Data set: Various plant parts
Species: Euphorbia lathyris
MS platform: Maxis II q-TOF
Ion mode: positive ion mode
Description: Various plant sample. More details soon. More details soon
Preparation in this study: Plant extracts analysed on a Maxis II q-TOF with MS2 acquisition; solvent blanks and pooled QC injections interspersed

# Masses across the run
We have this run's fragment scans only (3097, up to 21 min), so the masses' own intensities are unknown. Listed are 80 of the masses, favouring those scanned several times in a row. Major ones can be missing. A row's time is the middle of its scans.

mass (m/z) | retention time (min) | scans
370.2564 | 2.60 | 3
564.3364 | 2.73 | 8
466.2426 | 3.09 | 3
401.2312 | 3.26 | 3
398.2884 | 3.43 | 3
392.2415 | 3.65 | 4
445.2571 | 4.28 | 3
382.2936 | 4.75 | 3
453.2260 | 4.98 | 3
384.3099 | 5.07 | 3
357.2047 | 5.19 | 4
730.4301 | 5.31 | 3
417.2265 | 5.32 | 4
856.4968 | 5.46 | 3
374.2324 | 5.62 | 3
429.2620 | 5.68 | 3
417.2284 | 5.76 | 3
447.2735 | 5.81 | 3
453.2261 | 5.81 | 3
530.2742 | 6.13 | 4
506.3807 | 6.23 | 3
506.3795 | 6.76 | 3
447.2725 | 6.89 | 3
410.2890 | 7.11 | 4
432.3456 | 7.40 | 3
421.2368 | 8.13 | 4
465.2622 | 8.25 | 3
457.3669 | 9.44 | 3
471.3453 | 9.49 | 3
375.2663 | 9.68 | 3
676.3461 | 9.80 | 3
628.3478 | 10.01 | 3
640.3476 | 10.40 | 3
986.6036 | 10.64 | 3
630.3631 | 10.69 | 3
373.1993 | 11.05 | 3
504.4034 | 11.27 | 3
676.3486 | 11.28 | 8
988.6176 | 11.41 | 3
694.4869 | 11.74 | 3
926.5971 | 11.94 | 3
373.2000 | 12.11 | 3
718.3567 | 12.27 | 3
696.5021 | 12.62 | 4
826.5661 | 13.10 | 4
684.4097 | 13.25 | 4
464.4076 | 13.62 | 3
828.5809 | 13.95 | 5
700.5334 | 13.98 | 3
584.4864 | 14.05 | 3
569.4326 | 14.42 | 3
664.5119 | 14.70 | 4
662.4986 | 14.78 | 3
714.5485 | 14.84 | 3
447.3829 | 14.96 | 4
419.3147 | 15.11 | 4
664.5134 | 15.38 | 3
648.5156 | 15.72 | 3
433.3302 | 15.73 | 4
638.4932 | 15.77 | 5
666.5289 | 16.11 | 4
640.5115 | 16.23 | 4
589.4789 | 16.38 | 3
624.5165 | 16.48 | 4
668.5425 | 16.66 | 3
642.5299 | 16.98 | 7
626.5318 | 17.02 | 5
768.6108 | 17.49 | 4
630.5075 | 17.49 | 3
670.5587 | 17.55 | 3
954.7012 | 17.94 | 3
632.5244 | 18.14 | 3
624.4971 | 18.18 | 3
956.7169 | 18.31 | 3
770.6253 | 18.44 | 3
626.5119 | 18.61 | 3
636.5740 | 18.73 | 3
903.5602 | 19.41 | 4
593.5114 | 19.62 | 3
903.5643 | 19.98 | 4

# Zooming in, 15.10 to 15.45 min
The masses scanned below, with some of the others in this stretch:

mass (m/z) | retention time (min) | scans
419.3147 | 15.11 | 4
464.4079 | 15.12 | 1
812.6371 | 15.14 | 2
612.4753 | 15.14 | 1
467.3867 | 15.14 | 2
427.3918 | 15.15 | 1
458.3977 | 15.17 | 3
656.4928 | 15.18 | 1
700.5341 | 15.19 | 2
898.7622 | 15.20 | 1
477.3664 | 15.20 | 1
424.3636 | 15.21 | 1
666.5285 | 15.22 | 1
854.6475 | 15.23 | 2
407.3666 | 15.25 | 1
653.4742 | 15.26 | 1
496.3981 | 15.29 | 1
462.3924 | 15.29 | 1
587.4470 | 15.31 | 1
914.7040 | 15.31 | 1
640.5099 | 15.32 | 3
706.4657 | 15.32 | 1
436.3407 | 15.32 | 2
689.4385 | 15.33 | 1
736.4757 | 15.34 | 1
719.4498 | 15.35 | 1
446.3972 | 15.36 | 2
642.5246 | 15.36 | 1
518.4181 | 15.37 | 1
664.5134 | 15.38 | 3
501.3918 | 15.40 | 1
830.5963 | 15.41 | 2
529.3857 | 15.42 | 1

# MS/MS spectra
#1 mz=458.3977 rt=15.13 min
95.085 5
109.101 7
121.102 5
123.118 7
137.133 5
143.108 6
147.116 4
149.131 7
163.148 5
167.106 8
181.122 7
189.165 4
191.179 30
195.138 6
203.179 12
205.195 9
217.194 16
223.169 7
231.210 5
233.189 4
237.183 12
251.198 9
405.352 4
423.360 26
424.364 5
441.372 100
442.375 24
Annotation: Composition C30H52NO2+; not identified further.
Annotated peaks:
  95.085 C7H11+
  109.101 C8H13+
  147.116 C11H15+
  163.148 C12H19+
  167.106 C10H15O2+
  181.122 C11H17O2+
  191.179 C14H23+
  195.138 C12H19O2+
  203.179 C15H23+
  205.195 C15H25+
  217.194 C16H25+
  223.169 C14H23O2+
  231.210 C17H27+
  233.189 C16H25O+
  237.183 C15H25O2+
  251.198 C16H27O2+
  423.360 C30H47O+
  441.372 C30H49O2+

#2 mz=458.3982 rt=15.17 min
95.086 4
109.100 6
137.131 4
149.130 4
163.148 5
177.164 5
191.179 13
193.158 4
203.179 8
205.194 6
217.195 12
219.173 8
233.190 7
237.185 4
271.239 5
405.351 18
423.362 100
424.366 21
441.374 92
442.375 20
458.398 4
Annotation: Likely formula C30H48O2 ([M+NH4]+, ion C30H52NO2+).
Annotated peaks:
  95.086 C7H11+
  109.100 C8H13+
  137.131 C10H17+
  163.148 C12H19+
  191.179 C14H23+
  193.158 C13H21O+
  203.179 C15H23+
  205.194 C15H25+
  217.195 C16H25+
  219.173 C15H23O+
  233.190 C16H25O+
  237.185 C15H25O2+
  271.239 C20H31+
  405.351 C30H45+
  423.362 C30H47O+
  458.398 C30H52NO2+ (precursor)

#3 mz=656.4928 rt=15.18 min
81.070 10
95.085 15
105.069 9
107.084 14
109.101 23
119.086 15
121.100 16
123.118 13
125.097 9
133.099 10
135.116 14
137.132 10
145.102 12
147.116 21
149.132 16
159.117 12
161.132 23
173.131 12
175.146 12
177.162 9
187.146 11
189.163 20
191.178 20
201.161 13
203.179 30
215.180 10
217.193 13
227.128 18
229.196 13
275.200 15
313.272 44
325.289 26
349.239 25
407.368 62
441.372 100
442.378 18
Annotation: Fragments with one fitting formula: 173.131 C13H17+, 147.116 C11H15+, 137.132 C10H17+, 135.116 C10H15+, 109.101 C8H13+, 105.069 C8H9+, 95.085 C7H11+, 81.070 C6H9+.

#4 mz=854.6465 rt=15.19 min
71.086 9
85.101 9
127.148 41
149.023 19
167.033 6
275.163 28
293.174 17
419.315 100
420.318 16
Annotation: [2M+NH4]+ of C26H42O4; probably Diisononyl phthalate, CC(C)CCCCCCOC(=O)c1ccccc1C(=O)OCCCCCCC(C)C or a near isomer. This ion alone may not settle the call.
Annotated peaks:
  71.086 C5H11+
  85.101 C6H13+
  127.148 C9H19+
  149.023 C8H5O3+
  167.033 C8H7O4+
  275.163 C17H23O3+
  293.174 C17H25O4+

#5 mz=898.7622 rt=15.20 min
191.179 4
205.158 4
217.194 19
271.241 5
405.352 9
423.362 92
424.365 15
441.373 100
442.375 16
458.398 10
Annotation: Tentative composition C60H100NO4+. This ion alone may not settle the call.
Annotated peaks:
  191.179 C14H23+
  205.158 C14H21O+
  217.194 C16H25+
  271.241 C20H31+
  423.362 C30H47O+
  441.373 C30H49O2+
  458.398 C30H52NO2+

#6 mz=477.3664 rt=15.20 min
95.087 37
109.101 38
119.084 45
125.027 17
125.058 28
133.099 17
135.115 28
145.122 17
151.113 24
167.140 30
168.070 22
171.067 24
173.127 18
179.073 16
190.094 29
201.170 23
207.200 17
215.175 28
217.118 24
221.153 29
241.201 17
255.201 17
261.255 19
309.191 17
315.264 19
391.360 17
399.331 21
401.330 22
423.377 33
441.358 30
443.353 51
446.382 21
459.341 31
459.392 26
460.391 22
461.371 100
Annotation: Fragments with one fitting formula: 145.122 C8H17O2+, 119.084 C9H11+, 109.101 C8H13+.

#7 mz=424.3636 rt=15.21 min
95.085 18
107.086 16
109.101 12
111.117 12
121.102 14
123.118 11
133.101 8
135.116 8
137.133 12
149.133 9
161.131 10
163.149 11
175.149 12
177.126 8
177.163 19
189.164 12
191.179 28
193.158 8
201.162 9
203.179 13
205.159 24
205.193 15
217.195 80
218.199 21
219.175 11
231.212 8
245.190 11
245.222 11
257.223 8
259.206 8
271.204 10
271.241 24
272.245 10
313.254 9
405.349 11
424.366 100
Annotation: Fragments with one fitting formula: 137.133 C10H17+, 135.116 C10H15+, 111.117 C8H15+, 109.101 C8H13+, 107.086 C8H11+, 95.085 C7H11+.

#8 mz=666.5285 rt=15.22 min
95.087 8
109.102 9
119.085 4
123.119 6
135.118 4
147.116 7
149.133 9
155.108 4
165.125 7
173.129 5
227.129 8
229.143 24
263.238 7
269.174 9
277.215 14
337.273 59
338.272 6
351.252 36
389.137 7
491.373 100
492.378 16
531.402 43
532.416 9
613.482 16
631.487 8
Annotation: Tentative composition C39H72NO7+.
Annotated peaks:
  119.085 C9H11+
  147.116 C11H15+
  229.143 C12H21O4+
  269.174 C15H25O4+
  277.215 C18H29O2+
  337.273 C21H37O3+
  351.252 C21H35O4+
  491.373 C30H51O5+
  532.416 C29H58NO7+
  613.482 C39H65O5+
  631.487 C39H67O6+

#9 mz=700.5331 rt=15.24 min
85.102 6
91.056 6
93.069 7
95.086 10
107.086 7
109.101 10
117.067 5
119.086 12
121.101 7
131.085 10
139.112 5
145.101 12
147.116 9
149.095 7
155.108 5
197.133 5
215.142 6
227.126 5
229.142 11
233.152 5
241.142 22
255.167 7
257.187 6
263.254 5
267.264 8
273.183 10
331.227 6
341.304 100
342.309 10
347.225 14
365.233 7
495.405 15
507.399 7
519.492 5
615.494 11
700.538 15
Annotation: Tentative composition C39H74NO9+.
Annotated peaks:
  93.069 C7H9+
  95.086 C7H11+
  109.101 C8H13+
  131.085 C10H11+
  139.112 C9H15O+
  145.101 C11H13+
  147.116 C11H15+
  149.095 C10H13O+
  215.142 C15H19O+
  227.126 C12H19O4+
  229.142 C12H21O4+
  233.152 C15H21O2+
  241.142 C13H21O4+
  257.187 C18H25O+
  273.183 C18H25O2+
  331.227 C21H31O3+
  341.304 C21H41O3+
  495.405 C30H55O5+
  507.399 C31H55O5+
  519.492 C38H63+
  700.538 C39H74NO9+ (precursor)

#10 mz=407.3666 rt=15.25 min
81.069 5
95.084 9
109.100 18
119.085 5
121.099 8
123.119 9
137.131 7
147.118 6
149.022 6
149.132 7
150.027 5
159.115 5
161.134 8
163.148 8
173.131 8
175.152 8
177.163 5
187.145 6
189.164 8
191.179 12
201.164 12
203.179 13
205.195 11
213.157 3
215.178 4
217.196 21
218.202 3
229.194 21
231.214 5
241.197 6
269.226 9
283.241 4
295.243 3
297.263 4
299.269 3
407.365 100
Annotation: Likely formula C30H50O2 ([M+H-2H2O]+, ion C30H47+). This scan alone may not settle the call.
Annotated peaks:
  81.069 C6H9+
  109.100 C8H13+
  119.085 C9H11+
  137.131 C10H17+
  159.115 C12H15+
  163.148 C12H19+
  173.131 C13H17+
  177.163 C13H21+
  189.164 C14H21+
  191.179 C14H23+
  203.179 C15H23+
  205.195 C15H25+
  215.178 C16H23+
  229.194 C17H25+
  269.226 C20H29+
  283.241 C21H31+
  407.365 C30H47+ (precursor)

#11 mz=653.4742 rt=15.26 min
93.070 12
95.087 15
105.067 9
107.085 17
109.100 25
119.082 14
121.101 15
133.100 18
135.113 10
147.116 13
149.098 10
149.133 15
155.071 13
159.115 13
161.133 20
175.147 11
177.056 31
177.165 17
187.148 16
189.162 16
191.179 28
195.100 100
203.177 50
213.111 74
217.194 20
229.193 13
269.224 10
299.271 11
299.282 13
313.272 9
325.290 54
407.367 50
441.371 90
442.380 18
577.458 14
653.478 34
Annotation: Composition C41H65O6+; not identified further.
Annotated peaks:
  93.070 C7H9+
  107.085 C8H11+
  109.100 C8H13+
  147.116 C11H15+
  175.147 C13H19+
  189.162 C14H21+
  191.179 C14H23+
  195.100 C11H15O3+
  203.177 C15H23+
  213.111 C11H17O4+
  217.194 C16H25+
  229.193 C17H25+
  269.224 C20H29+
  299.271 C22H35+
  313.272 C19H37O3+
  407.367 C30H47+
  441.371 C30H49O2+
  442.380 C30H50O2+•
  577.458 C39H61O3+
  653.478 C41H65O6+ (precursor)

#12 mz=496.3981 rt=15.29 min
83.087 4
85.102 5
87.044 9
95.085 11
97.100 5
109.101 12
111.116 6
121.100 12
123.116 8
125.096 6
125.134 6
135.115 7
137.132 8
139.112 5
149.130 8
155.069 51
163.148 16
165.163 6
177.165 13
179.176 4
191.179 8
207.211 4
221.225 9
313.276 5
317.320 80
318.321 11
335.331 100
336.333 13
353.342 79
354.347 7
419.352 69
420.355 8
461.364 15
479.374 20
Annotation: Composition C29H54NO5+; not identified further.
Annotated peaks:
  87.044 C4H7O2+
  95.085 C7H11+
  97.100 C7H13+
  109.101 C8H13+
  111.116 C8H15+
  123.116 C9H15+
  125.096 C8H13O+
  137.132 C10H17+
  139.112 C9H15O+
  155.069 C8H11O3+
  163.148 C12H19+
  165.163 C12H21+
  191.179 C14H23+
  207.211 C15H27+
  221.225 C16H29+
  317.320 C23H41+
  335.331 C23H43O+
  353.342 C23H45O2+
  419.352 C27H47O3+

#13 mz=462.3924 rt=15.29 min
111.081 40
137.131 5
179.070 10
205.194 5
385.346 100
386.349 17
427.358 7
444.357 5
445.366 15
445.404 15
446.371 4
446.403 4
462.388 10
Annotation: Likely formula C29H48O3 ([M+NH4]+, ion C29H52NO3+).
Annotated peaks:
  111.081 C7H11O+
  137.131 C10H17+
  179.070 C10H11O3+
  205.194 C15H25+
  385.346 C27H45O+
  445.366 C29H49O3+
  462.388 C29H52NO3+ (precursor)

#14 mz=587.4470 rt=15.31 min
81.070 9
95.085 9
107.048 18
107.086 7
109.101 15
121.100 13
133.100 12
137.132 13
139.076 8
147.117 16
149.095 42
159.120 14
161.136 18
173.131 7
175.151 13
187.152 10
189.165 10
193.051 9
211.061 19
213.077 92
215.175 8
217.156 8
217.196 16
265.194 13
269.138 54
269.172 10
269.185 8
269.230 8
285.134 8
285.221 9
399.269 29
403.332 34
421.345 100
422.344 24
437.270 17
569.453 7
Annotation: Fragments with one fitting formula: 173.131 C13H17+, 137.132 C10H17+, 109.101 C8H13+, 107.086 C8H11+, 95.085 C7H11+, 81.070 C6H9+.

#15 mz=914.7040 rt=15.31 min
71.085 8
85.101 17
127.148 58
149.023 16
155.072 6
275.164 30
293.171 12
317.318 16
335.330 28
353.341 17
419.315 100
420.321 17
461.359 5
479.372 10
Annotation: Fragments with one fitting formula: 127.148 C9H19+, 85.101 C6H13+, 71.085 C5H11+.

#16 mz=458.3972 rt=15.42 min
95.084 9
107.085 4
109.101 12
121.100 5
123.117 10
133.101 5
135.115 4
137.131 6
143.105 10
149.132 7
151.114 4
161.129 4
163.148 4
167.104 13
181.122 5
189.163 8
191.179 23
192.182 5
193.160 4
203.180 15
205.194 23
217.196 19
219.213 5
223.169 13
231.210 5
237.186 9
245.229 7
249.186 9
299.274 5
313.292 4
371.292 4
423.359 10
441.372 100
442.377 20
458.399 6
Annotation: Composition C30H52NO2+; not identified further.
Annotated peaks:
  95.084 C7H11+
  107.085 C8H11+
  109.101 C8H13+
  123.117 C9H15+
  135.115 C10H15+
  137.131 C10H17+
  143.105 C8H15O2+
  163.148 C12H19+
  189.163 C14H21+
  191.179 C14H23+
  205.194 C15H25+
  231.210 C17H27+
  371.292 C25H39O2+
  423.359 C30H47O+
  441.372 C30H49O2+
  458.399 C30H52NO2+ (precursor)

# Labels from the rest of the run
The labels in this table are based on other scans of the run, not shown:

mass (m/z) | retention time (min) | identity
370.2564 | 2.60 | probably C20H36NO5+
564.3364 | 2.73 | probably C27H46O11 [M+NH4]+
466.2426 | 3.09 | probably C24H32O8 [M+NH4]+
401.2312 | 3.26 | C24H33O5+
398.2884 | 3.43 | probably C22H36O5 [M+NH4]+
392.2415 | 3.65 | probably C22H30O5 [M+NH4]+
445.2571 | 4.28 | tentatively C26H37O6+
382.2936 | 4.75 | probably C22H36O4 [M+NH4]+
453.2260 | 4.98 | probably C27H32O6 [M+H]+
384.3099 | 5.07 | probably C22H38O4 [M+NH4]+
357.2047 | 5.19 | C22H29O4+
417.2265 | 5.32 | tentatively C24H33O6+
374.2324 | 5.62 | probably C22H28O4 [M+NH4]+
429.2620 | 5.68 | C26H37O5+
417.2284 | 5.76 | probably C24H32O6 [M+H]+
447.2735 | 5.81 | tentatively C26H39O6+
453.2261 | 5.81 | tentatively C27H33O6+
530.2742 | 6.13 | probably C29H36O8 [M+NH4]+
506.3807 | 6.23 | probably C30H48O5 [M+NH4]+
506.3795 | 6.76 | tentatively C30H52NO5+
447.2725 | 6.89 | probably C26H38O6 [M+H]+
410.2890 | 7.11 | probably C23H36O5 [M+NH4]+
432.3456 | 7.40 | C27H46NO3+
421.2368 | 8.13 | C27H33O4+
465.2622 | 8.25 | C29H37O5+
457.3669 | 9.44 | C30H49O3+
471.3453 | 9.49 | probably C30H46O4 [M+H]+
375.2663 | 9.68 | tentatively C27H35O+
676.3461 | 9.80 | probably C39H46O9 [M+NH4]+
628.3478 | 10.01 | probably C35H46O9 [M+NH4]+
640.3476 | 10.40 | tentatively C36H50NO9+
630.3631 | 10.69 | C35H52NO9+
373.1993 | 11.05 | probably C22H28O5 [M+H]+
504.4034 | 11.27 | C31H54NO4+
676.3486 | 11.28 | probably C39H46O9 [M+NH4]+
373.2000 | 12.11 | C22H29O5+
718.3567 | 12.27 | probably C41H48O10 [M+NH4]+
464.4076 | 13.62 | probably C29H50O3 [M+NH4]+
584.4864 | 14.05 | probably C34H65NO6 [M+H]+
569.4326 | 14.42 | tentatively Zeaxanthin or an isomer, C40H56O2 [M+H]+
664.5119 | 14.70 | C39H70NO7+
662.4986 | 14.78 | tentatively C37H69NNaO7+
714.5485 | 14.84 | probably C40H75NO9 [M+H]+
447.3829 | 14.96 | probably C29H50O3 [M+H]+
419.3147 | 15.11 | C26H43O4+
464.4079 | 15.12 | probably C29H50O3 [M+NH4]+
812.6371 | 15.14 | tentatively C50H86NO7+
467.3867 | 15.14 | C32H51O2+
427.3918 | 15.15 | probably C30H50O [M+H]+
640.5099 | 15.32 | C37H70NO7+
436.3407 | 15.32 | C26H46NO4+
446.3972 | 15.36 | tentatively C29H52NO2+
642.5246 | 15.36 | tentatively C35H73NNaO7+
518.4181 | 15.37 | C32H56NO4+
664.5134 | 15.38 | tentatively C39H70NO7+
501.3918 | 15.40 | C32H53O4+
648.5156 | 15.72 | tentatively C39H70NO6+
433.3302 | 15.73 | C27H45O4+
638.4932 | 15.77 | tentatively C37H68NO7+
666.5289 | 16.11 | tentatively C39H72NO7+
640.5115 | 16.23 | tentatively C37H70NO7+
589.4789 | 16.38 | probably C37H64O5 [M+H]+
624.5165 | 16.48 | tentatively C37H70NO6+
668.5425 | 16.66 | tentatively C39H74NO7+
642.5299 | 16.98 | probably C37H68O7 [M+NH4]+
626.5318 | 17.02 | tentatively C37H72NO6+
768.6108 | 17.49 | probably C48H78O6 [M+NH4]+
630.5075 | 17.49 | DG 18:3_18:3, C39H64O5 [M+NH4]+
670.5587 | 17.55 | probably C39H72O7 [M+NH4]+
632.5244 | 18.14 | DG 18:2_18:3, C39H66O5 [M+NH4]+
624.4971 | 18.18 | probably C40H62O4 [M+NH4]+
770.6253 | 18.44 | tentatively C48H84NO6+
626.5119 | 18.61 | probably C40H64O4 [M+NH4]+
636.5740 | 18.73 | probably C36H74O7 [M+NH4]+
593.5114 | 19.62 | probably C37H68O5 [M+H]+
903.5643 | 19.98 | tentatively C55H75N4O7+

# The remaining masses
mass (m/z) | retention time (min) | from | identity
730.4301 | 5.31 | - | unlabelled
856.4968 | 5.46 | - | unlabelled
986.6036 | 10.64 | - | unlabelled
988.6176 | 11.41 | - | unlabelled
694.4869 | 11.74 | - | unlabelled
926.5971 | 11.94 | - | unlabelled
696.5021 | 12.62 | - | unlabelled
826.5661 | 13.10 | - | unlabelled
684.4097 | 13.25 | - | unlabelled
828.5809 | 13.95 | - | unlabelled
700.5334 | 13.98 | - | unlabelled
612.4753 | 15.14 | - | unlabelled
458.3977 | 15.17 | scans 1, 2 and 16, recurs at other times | probably C30H48O2 [M+NH4]+ (perhaps background, or a peak's tail)
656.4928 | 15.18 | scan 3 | unlabelled
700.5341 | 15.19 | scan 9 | tentatively C39H74NO9+
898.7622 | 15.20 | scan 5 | tentatively C60H100NO4+
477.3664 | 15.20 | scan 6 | unlabelled
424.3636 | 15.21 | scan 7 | unlabelled
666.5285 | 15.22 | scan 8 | tentatively C39H72NO7+
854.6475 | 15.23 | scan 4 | likely Diisononyl phthalate or an isomer, C26H42O4 [2M+NH4]+, usually a lab contaminant
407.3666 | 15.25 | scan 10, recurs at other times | probably C30H50O2 [M+H-2H2O]+ (perhaps background, or a peak's tail)
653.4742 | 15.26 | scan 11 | C41H65O6+
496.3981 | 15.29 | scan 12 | C29H54NO5+
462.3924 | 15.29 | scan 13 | probably C29H48O3 [M+NH4]+
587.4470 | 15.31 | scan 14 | unlabelled
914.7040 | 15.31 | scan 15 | unlabelled
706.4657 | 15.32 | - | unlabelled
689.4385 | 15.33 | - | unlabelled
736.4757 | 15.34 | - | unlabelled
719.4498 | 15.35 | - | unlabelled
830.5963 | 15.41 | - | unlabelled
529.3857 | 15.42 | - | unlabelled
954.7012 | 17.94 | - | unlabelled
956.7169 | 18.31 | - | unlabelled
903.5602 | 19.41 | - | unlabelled